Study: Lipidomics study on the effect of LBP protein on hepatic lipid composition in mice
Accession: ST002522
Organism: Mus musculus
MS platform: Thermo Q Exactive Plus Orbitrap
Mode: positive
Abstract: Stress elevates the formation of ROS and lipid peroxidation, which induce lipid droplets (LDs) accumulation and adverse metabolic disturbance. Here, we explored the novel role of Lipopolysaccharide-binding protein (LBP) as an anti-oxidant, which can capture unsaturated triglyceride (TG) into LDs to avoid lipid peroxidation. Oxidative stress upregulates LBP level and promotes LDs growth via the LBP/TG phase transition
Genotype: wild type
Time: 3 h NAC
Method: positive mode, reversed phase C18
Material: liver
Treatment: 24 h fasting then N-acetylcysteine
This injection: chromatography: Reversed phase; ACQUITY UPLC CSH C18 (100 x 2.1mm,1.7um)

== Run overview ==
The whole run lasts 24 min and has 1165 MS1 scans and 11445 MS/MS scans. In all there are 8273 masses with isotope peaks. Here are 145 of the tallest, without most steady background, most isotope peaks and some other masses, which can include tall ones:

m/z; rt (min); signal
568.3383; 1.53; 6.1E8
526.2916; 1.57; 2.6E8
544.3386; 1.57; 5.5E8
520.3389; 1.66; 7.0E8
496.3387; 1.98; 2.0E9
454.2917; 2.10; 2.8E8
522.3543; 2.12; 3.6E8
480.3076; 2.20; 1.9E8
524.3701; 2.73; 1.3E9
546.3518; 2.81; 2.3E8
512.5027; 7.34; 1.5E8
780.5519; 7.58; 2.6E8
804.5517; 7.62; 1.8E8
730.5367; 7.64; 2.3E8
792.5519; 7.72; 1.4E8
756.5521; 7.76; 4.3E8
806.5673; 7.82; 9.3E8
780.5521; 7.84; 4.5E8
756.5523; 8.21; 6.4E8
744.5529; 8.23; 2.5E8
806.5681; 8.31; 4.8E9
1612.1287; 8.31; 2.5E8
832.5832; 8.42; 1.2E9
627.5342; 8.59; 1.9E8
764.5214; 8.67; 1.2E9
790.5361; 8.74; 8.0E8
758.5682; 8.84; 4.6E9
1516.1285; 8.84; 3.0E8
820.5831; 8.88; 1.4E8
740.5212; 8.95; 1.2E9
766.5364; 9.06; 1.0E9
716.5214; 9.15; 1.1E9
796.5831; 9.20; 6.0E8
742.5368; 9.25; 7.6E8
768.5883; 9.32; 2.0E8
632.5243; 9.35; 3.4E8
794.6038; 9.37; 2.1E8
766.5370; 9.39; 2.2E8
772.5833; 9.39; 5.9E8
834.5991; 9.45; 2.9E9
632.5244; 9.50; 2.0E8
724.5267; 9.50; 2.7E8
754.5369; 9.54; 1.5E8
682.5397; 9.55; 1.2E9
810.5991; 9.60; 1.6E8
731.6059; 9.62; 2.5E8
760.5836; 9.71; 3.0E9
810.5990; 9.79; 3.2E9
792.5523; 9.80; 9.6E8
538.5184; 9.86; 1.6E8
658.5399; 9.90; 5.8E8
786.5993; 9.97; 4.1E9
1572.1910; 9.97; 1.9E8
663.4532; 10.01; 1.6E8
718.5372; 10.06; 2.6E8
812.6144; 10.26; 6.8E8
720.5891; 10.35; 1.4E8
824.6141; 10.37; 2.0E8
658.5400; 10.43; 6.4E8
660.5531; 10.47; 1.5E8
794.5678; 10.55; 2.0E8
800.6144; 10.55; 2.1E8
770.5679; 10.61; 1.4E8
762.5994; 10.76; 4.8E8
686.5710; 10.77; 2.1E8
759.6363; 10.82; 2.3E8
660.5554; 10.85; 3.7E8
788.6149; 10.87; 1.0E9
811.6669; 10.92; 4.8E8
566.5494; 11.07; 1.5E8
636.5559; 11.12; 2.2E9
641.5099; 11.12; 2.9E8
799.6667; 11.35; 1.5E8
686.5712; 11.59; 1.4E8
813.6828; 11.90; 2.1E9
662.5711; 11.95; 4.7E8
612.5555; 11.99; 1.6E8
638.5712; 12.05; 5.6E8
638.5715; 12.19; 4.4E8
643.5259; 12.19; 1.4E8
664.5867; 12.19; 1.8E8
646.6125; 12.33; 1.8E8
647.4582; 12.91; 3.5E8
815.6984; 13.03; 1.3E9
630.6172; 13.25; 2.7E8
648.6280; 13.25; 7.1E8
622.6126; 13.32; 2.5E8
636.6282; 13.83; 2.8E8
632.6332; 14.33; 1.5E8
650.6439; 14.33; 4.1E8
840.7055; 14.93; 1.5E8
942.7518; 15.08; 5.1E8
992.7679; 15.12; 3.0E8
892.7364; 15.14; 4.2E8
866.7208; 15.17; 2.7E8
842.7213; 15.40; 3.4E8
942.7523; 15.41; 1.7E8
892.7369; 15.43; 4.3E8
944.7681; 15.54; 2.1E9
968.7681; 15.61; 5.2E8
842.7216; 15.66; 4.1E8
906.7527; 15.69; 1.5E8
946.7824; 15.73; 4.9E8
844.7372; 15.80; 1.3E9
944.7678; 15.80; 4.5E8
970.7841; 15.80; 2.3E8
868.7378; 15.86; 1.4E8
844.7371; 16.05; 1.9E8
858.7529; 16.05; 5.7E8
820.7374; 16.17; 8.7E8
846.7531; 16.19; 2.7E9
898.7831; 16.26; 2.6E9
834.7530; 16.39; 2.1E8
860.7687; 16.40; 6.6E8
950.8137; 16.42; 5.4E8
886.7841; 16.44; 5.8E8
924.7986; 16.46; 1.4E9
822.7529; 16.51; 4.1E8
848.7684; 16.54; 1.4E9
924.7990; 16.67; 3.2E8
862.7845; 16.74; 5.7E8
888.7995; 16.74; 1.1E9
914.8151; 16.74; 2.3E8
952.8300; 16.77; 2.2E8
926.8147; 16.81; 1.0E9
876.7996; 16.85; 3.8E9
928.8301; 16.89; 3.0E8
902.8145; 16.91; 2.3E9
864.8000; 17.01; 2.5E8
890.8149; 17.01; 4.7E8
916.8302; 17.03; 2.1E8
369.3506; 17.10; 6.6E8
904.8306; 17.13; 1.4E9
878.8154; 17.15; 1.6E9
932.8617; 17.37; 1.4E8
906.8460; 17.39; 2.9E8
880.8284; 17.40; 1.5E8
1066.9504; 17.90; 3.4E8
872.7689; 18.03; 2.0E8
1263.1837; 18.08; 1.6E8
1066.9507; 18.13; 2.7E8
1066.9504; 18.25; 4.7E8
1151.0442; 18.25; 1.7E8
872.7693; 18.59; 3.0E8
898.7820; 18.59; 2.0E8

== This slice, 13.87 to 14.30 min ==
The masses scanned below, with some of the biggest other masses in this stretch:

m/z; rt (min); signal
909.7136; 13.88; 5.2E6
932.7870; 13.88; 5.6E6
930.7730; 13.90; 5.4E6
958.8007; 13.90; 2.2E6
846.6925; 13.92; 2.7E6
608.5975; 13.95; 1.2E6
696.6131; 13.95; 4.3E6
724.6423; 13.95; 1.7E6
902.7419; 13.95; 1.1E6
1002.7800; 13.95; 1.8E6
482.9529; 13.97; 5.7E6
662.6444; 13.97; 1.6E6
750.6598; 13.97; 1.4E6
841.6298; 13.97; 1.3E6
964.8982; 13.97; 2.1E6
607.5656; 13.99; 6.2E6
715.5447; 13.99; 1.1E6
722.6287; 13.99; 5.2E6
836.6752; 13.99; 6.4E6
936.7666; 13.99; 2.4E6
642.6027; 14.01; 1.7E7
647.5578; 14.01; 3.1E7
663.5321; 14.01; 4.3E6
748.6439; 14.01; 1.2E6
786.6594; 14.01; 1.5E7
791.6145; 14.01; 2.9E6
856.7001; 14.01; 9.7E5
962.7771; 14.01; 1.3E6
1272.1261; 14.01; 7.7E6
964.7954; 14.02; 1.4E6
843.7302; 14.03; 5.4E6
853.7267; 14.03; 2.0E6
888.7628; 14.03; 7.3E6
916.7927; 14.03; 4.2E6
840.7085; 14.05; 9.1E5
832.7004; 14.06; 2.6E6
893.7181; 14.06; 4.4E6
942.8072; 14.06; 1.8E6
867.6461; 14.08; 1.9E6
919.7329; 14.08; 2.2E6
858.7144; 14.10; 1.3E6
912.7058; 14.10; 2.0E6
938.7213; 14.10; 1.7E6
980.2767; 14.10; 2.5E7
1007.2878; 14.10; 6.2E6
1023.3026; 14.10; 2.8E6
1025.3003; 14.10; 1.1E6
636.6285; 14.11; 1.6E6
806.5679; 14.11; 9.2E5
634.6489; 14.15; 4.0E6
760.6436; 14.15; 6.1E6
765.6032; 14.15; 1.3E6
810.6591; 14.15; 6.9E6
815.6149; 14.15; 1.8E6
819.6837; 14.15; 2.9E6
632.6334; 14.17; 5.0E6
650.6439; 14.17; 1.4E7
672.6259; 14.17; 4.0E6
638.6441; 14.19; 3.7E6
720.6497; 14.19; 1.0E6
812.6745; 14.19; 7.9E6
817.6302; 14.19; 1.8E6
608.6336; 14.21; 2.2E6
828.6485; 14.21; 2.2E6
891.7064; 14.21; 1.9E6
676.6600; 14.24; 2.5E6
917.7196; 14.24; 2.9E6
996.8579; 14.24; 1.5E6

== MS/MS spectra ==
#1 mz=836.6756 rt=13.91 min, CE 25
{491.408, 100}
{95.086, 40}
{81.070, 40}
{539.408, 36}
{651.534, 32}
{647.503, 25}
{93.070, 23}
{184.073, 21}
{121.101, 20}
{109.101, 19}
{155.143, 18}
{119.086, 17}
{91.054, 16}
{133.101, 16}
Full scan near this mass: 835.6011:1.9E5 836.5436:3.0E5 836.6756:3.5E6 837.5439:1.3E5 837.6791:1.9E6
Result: triacylglycerol; TG 50:8; C53H86O6; [M+NH4]+.
Annotated peaks:
  651.534 = C43H71O4+
  647.503 = C43H67O4+
  539.408 = C35H55O4+
  491.408 = C31H55O4+
  155.143 = C10H19O+
  133.101 = C10H13+
  121.101 = C9H13+
  119.086 = C9H11+
  109.101 = C8H13+
  95.086 = C7H11+
  93.070 = C7H9+
  91.054 = C7H7+
  81.070 = C6H9+

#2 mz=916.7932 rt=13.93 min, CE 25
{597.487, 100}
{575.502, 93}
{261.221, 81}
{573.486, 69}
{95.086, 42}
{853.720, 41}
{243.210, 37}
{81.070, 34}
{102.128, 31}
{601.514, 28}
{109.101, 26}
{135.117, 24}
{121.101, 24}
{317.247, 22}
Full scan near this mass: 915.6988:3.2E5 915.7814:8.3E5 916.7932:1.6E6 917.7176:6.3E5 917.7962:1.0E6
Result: Tentative composition C57H106NO7+. (p = 0.87).
Annotated peaks:
  575.502 = C37H67O4+
  317.247 = C21H33O2+
  135.117 = C10H15+
  121.101 = C9H13+
  109.101 = C8H13+
  95.086 = C7H11+
  81.070 = C6H9+

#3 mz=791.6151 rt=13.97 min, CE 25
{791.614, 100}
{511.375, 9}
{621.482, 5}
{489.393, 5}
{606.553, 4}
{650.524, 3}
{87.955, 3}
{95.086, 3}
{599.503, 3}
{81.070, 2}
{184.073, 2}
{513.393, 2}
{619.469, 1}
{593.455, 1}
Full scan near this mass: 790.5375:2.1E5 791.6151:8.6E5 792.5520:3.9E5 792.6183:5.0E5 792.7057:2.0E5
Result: Tentative composition C49H84NaO6+.
Annotated peaks:
  791.614 = precursor
  650.524 = C41H71NaO4+•
  619.469 = C39H64NaO4+
  511.375 = C31H52NaO4+
  489.393 = C29H54NaO4+
  95.086 = C7H11+
  81.070 = C6H9+

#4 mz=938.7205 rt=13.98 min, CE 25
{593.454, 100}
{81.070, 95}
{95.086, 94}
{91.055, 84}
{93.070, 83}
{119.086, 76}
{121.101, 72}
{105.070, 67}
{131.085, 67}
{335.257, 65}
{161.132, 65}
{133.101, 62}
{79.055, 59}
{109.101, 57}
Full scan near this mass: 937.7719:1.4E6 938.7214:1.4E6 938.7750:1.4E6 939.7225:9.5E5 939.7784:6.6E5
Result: The ion is C61H96NO6+. (p = 1.00).
Annotated peaks:
  161.132 = C12H17+
  133.101 = C10H13+
  131.085 = C10H11+
  121.101 = C9H13+
  119.086 = C9H11+
  109.101 = C8H13+
  105.070 = C8H9+
  95.086 = C7H11+
  93.070 = C7H9+
  91.055 = C7H7+
  81.070 = C6H9+
  79.055 = C6H7+

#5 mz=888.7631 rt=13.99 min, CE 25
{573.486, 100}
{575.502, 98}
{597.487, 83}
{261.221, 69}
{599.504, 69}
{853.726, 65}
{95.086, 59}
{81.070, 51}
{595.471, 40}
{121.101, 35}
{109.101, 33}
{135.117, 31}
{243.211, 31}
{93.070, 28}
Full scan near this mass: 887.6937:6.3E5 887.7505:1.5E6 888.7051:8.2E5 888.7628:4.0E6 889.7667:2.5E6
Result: Tentative composition C55H102NO7+.
Annotated peaks:
  599.504 = C39H67O4+
  575.502 = C37H67O4+
  573.486 = C37H65O4+
  261.221 = C18H29O+
  243.211 = C18H27+
  135.117 = C10H15+
  121.101 = C9H13+
  109.101 = C8H13+
  95.086 = C7H11+
  93.070 = C7H9+
  81.070 = C6H9+

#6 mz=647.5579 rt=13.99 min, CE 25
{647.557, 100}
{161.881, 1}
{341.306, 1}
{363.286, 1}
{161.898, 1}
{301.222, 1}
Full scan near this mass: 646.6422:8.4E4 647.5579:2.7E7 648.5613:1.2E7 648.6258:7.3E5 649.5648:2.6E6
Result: The ion is C39H76NaO5+.

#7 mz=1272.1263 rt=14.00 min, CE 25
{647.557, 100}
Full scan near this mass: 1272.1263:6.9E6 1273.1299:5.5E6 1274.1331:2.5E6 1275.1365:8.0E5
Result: Appears at about the same time as scan 6, and together they fit one molecule, C39H76O5, as [M+Na]+ there and [2M+Na]+ here. So this ion is probably C78H152NaO10+.

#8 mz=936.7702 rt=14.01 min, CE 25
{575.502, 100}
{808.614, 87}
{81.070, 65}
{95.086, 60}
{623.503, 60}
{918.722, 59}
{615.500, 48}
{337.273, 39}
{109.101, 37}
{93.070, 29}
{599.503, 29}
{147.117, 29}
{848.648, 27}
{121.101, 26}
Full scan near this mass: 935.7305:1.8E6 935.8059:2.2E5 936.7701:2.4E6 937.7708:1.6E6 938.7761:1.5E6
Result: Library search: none. Formula: undetermined. Small ions: 147.117 C11H15+, 121.101 C9H13+, 109.101 C8H13+, 95.086 C7H11+, 93.070 C7H9+, 81.070 C6H9+.

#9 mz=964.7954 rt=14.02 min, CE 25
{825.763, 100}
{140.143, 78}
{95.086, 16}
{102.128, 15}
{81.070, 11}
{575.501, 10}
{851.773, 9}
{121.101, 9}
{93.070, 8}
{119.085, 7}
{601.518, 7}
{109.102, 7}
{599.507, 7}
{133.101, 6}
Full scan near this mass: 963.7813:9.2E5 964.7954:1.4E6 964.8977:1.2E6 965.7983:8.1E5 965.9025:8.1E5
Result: Tentative composition C59H107NNaO7+. Another ion of the same compound would help confirm this. (p = 0.57).
Annotated peaks:
  851.773 = C53H103O7+
  825.763 = C54H99NO4+•
  599.507 = C39H67O4+
  575.501 = C35H68NaO4+
  140.143 = C9H18N+
  133.101 = C10H13+
  121.101 = C9H13+
  119.085 = C9H11+
  109.102 = C8H13+
  102.128 = C6H16N+
  95.086 = C7H11+
  93.070 = C7H9+
  81.070 = C6H9+

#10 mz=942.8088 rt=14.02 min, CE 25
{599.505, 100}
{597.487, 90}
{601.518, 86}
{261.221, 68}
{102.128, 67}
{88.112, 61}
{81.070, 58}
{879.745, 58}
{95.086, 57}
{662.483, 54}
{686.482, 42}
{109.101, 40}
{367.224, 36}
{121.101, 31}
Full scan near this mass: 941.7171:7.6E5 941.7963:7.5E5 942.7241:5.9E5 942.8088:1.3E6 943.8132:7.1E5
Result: Tentative composition C59H108NO7+. A better scan would help confirm this. (p = 0.81).
Annotated peaks:
  879.745 = C57H99O6+
  601.518 = C39H69O4+
  599.505 = C39H67O4+
  597.487 = C39H65O4+
  261.221 = C18H29O+
  121.101 = C9H13+
  109.101 = C8H13+
  95.086 = C7H11+
  81.070 = C6H9+

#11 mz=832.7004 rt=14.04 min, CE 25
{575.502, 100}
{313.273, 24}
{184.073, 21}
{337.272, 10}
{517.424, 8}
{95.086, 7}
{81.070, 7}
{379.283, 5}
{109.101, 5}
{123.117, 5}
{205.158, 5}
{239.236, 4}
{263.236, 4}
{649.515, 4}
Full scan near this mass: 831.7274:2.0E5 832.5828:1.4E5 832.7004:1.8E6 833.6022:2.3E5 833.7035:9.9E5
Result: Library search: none. Formula: undetermined. Small ions: 95.086 C7H11+, 81.070 C6H9+.

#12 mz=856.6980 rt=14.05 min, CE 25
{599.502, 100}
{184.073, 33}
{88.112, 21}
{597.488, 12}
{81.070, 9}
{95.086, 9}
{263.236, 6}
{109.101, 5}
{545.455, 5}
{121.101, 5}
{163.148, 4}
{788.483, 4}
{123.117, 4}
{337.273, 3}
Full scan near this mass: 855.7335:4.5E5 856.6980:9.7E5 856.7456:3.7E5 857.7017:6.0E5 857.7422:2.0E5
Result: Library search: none. Formula: undetermined. Small ions: 109.101 C8H13+, 95.086 C7H11+, 88.112 C5H14N+, 81.070 C6H9+.

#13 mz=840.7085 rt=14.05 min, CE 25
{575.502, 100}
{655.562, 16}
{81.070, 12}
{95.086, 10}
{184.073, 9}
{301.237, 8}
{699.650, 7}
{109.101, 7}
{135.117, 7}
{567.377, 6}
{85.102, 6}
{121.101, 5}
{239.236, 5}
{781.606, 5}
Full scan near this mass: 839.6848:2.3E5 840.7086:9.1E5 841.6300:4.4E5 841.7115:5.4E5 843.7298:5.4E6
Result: C53H94NO6+; most likely C53H90O6 as [M+NH4]+. No structure assigned. (p = 0.89). Class: Glycerolipids. A better scan would help confirm this.
Annotated peaks:
  699.650 = C43H87O6+
  575.502 = C37H67O4+
  301.237 = C17H33O4+
  135.117 = C10H15+
  121.101 = C9H13+
  109.101 = C8H13+
  95.086 = C7H11+
  85.102 = C6H13+
  81.070 = C6H9+

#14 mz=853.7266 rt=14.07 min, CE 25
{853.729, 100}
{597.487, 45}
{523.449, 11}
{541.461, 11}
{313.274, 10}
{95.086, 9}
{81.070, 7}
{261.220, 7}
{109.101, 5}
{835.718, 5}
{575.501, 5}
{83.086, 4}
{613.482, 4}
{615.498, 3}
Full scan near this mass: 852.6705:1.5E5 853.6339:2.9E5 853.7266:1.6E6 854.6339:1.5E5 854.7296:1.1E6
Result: The ion is C55H97O6+. (p = 0.95).
Annotated peaks:
  853.729 = precursor
  835.718 = C55H95O5+ (loss of H2O)
  615.498 = C39H67O5+
  613.482 = C39H65O5+
  597.487 = C39H65O4+
  541.461 = C36H61O3+
  313.274 = C19H37O3+
  109.101 = C8H13+
  95.086 = C7H11+
  83.086 = C6H11+
  81.070 = C6H9+

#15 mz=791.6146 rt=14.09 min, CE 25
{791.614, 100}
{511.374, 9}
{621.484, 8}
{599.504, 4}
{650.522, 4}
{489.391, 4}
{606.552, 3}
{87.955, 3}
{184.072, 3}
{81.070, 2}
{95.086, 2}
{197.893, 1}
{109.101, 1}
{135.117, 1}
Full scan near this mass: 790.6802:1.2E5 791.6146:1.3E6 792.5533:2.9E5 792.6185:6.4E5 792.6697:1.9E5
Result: Tentative composition C49H84NaO6+.

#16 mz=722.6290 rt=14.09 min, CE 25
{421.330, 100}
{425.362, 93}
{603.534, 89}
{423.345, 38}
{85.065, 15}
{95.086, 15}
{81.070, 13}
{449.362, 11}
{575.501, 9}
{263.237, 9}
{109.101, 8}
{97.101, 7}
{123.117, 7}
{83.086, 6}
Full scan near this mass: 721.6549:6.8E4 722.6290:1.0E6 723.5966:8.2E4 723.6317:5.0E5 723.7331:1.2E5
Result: triacylglycerol; TG 41:2; C44H80O6; [M+NH4]+.
Annotated peaks:
  603.534 = C39H71O4+
  449.362 = C28H49O4+
  425.362 = C26H49O4+
  421.330 = C26H45O4+
  263.237 = C18H31O+
  123.117 = C9H15+
  109.101 = C8H13+
  97.101 = C7H13+
  95.086 = C7H11+
  85.065 = C5H9O+
  83.086 = C6H11+
  81.070 = C6H9+

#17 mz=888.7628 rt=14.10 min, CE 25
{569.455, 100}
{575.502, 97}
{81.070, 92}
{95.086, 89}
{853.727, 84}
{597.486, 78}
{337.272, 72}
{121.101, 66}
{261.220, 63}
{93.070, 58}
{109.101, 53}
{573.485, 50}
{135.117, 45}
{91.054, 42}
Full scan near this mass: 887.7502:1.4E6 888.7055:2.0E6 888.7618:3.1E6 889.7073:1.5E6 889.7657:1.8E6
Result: The ion is C55H102NO7+. (p = 0.97).
Annotated peaks:
  853.727 = C55H97O6+ (loss of H2O + NH3)
  575.502 = C37H67O4+
  135.117 = C10H15+
  121.101 = C9H13+
  109.101 = C8H13+
  95.086 = C7H11+
  93.070 = C7H9+
  91.054 = C7H7+
  81.070 = C6H9+

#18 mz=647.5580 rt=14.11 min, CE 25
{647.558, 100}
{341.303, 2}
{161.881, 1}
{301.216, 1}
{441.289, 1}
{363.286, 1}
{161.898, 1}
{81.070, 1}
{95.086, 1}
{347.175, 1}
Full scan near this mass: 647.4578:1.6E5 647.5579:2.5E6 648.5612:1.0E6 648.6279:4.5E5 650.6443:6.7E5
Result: Tentative composition C39H76NaO5+.

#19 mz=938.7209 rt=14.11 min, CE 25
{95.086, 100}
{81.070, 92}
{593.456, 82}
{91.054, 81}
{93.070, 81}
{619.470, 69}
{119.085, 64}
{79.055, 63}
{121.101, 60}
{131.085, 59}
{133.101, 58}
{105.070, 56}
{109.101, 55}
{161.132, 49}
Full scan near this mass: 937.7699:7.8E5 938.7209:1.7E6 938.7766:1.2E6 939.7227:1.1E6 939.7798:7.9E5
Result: The ion is C61H96NO6+. (p = 1.00). Class: Glycerolipids.
Annotated peaks:
  593.456 = C39H61O4+
  161.132 = C12H17+
  133.101 = C10H13+
  131.085 = C10H11+
  121.101 = C9H13+
  119.085 = C9H11+
  109.101 = C8H13+
  105.070 = C8H9+
  95.086 = C7H11+
  93.070 = C7H9+
  91.054 = C7H7+
  81.070 = C6H9+
  79.055 = C6H7+

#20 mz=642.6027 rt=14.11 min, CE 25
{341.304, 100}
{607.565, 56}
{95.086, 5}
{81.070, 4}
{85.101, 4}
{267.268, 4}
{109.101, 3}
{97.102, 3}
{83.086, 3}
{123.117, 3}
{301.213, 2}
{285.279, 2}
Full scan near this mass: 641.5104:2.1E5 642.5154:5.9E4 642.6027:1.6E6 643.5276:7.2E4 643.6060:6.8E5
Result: Elutes with scan 6, and together they fit one molecule, C39H76O5, as [M+Na]+ there and [M+NH4]+ here. Level 3: DG 18:0_18:0 | C39H76O5 | [M+NH4]+.
Annotated peaks:
  607.565 = C39H75O4+ (loss of H2O + NH3)
  95.086 = C7H11+
  81.070 = C6H9+

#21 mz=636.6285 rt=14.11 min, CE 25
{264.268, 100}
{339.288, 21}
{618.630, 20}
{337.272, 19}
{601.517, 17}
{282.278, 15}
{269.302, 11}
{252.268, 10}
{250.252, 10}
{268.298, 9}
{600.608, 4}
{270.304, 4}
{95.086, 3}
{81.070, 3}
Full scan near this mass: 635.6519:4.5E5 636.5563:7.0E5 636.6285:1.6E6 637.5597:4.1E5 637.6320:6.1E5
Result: Fragments are those of a ceramide. Mass fits Cer 18:1;O2/23:0, C41H81NO3, as [M+H]+.
Annotated peaks:
  600.608 = C41H78NO+ (loss of 2 H2O)
  252.268 = C17H34N+

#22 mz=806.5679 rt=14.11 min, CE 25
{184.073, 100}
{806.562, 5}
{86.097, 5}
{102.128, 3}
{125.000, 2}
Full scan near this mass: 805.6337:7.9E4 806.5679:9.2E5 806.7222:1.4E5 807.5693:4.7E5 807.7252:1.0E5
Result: [M+H]+ of PC 38:6, C46H80NO8P. (p = 0.96).
Annotated peaks:
  806.562 = precursor
  184.073 = C5H15NO4P+
  86.097 = C5H12N+

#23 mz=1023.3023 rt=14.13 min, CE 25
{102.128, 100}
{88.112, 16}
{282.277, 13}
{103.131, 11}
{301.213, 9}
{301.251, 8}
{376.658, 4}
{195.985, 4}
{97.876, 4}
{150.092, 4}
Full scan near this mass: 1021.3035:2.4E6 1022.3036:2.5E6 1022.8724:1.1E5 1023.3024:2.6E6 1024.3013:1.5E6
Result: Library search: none. Formula: undetermined. Small ions: 102.128 C6H16N+, 88.112 C5H14N+.

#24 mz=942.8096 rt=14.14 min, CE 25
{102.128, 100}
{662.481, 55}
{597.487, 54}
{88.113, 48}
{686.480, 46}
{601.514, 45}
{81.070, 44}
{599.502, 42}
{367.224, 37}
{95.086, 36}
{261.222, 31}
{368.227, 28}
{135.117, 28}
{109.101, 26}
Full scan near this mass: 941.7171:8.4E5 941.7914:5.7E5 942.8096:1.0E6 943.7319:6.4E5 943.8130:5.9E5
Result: Tentative composition C59H108NO7+. A better scan would help confirm this. (p = 0.81).
Annotated peaks:
  599.502 = C39H67O4+
  597.487 = C39H65O4+
  261.222 = C18H29O+
  135.117 = C10H15+
  109.101 = C8H13+
  95.086 = C7H11+
  81.070 = C6H9+

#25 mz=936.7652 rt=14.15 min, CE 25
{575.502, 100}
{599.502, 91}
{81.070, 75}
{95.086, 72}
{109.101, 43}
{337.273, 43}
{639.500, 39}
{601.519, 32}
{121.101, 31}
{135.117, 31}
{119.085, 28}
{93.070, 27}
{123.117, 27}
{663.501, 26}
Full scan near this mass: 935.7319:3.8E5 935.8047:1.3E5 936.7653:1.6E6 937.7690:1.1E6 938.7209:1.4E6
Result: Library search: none. Formula: undetermined. Small ions: 135.117 C10H15+, 123.117 C9H15+, 121.101 C9H13+, 119.085 C9H11+, 109.101 C8H13+, 95.086 C7H11+, 93.070 C7H9+, 81.070 C6H9+.

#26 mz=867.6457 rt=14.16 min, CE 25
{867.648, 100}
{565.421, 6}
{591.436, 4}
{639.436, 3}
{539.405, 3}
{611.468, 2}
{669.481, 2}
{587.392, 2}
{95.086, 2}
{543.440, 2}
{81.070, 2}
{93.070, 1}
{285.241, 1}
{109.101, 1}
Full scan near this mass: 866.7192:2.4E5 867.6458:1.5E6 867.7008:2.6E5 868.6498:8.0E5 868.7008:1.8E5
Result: Tentative composition C55H88NaO6+. A better scan would help confirm this.

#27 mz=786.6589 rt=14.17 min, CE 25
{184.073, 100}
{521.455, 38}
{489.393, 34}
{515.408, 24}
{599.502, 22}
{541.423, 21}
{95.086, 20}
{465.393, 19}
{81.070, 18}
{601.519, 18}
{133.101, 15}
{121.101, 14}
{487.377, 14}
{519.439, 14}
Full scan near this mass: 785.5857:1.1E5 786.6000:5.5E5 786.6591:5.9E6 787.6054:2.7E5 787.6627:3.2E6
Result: [M+NH4]+ of TG 46:5, C49H84O6 (rule-based lipid annotation).
Annotated peaks:
  601.519 = C39H69O4+
  599.502 = C39H67O4+
  489.393 = C31H53O4+
  465.393 = C29H53O4+
  133.101 = C10H13+
  121.101 = C9H13+
  95.086 = C7H11+
  81.070 = C6H9+

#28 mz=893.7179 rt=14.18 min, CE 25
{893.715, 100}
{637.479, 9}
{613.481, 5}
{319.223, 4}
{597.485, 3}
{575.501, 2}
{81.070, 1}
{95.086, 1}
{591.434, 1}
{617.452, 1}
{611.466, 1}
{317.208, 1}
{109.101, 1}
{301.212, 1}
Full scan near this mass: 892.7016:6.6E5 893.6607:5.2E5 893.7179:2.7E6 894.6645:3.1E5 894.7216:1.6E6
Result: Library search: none. Formula: undetermined. Small ions: 109.101 C8H13+, 95.086 C7H11+, 81.070 C6H9+.

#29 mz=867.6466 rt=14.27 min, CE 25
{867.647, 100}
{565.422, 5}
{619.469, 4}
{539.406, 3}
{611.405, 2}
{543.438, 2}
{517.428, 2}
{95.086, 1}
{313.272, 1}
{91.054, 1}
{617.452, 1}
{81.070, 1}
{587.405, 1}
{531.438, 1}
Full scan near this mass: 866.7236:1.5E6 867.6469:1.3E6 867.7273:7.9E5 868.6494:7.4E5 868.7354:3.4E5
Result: C55H88NaO6+; most likely C55H88O6 as [M+Na]+. No structure assigned. A better scan would help confirm this. (p = 0.85).
Annotated peaks:
  867.647 = precursor
  619.469 = C39H64NaO4+
  565.422 = C35H58NaO4+
  543.438 = C33H60NaO4+
  539.406 = C33H56NaO4+
  531.438 = C32H60NaO4+
  517.428 = C33H57O4+
  95.086 = C7H11+
  91.054 = C7H7+
  81.070 = C6H9+

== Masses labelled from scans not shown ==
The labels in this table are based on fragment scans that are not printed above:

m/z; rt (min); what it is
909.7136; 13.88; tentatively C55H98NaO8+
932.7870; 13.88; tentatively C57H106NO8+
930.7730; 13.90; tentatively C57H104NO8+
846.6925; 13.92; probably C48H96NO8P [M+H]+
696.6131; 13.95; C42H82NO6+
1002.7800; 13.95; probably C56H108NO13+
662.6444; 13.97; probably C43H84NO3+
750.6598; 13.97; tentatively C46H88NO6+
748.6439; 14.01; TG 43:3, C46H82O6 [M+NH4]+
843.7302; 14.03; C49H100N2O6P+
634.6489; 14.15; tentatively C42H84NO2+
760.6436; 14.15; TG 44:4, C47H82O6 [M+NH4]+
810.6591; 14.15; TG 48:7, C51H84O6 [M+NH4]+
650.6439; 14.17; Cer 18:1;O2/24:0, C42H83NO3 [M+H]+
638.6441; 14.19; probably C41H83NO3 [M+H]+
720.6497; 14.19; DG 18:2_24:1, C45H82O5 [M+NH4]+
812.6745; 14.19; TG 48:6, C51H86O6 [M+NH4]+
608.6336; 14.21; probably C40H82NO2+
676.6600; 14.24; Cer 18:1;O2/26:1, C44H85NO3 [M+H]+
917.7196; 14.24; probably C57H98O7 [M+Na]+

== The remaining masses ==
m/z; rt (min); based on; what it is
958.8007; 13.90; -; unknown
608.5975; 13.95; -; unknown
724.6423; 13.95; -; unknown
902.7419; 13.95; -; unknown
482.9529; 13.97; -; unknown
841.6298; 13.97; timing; probably [M+Na]+ of the molecule that gives 836.6752 (TG 50:8)
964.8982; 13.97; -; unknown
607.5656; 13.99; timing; probably [M+H-H2O]+ of the molecule that gives 642.6027 (DG 18:0_18:0)
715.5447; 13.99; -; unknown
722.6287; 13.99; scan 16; TG 41:2, C44H80O6 [M+NH4]+
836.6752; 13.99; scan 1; TG 50:8, C53H86O6 [M+NH4]+
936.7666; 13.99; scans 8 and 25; unknown
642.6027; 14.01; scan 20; DG 18:0_18:0, C39H76O5 [M+NH4]+
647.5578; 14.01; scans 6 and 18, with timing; probably [M+Na]+ of the molecule that gives 642.6027 (DG 18:0_18:0)
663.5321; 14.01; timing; probably [M+K]+ of the molecule that gives 642.6027 (DG 18:0_18:0)
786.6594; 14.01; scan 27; TG 46:5, C49H84O6 [M+NH4]+
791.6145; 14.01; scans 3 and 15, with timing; probably [M+Na]+ of the molecule that gives 786.6594 (TG 46:5)
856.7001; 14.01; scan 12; unknown
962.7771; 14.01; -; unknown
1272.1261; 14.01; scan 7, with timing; probably [2M+Na]+ of the molecule that gives 642.6027 (DG 18:0_18:0)
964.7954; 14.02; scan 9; tentatively C59H107NNaO7+
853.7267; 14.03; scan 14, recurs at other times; C55H97O6+ (perhaps background, or a peak's tail)
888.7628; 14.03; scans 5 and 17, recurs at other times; tentatively C55H102NO7+ (perhaps background, or a peak's tail)
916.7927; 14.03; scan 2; tentatively C57H106NO7+
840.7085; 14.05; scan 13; probably C53H90O6 [M+NH4]+
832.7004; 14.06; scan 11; unknown
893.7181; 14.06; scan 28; unknown
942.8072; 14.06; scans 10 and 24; tentatively C59H108NO7+
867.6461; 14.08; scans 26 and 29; probably C55H88O6 [M+Na]+
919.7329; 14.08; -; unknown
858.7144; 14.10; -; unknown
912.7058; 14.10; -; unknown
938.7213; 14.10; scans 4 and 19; C61H96NO6+
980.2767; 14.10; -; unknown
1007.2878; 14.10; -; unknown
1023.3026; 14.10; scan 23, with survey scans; probably an isotope peak of 1021.3038
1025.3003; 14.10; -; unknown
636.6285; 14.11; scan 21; Cer 18:1;O2/23:0, C41H81NO3 [M+H]+
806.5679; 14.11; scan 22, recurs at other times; PC 38:6, C46H80NO8P [M+H]+ (perhaps background, or a peak's tail)
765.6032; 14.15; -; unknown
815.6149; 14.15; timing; probably [M+Na]+ of the molecule that gives 810.6591 (TG 48:7)
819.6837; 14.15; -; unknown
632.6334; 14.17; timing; probably [M+H-H2O]+ of the molecule that gives 650.6439 (Cer 18:1;O2/24:0)
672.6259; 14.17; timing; probably [M+Na]+ of the molecule that gives 650.6439 (Cer 18:1;O2/24:0)
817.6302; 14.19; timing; probably [M+Na]+ of the molecule that gives 812.6745 (TG 48:6)
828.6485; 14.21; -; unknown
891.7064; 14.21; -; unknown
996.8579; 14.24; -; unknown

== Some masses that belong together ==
- At 13.99 min, 2 masses probably come from one molecule, TG 50:8 (C53H86O6): 836.6752 [M+NH4]+ and 841.6298 [M+Na]+.
- At 14.01 min, 5 masses probably come from one molecule, DG 18:0_18:0 (C39H76O5): 642.6027 [M+NH4]+, 647.5578 [M+Na]+, 663.5321 [M+K]+, 607.5656 [M+H-H2O]+ and 1272.1261 [2M+Na]+.
- At 14.01 min, 2 masses probably come from one molecule, TG 46:5 (C49H84O6): 786.6594 [M+NH4]+ and 791.6145 [M+Na]+.
- At 14.15 min, 2 masses probably come from one molecule, TG 48:7 (C51H84O6): 810.6591 [M+NH4]+ and 815.6149 [M+Na]+.
- At 14.17 min, 3 masses probably come from one molecule, Cer 18:1;O2/24:0 (C42H83NO3): 650.6439 [M+H]+, 672.6259 [M+Na]+ and 632.6334 [M+H-H2O]+.
- At 14.19 min, 2 masses probably come from one molecule, TG 48:6 (C51H86O6): 812.6745 [M+NH4]+ and 817.6302 [M+Na]+.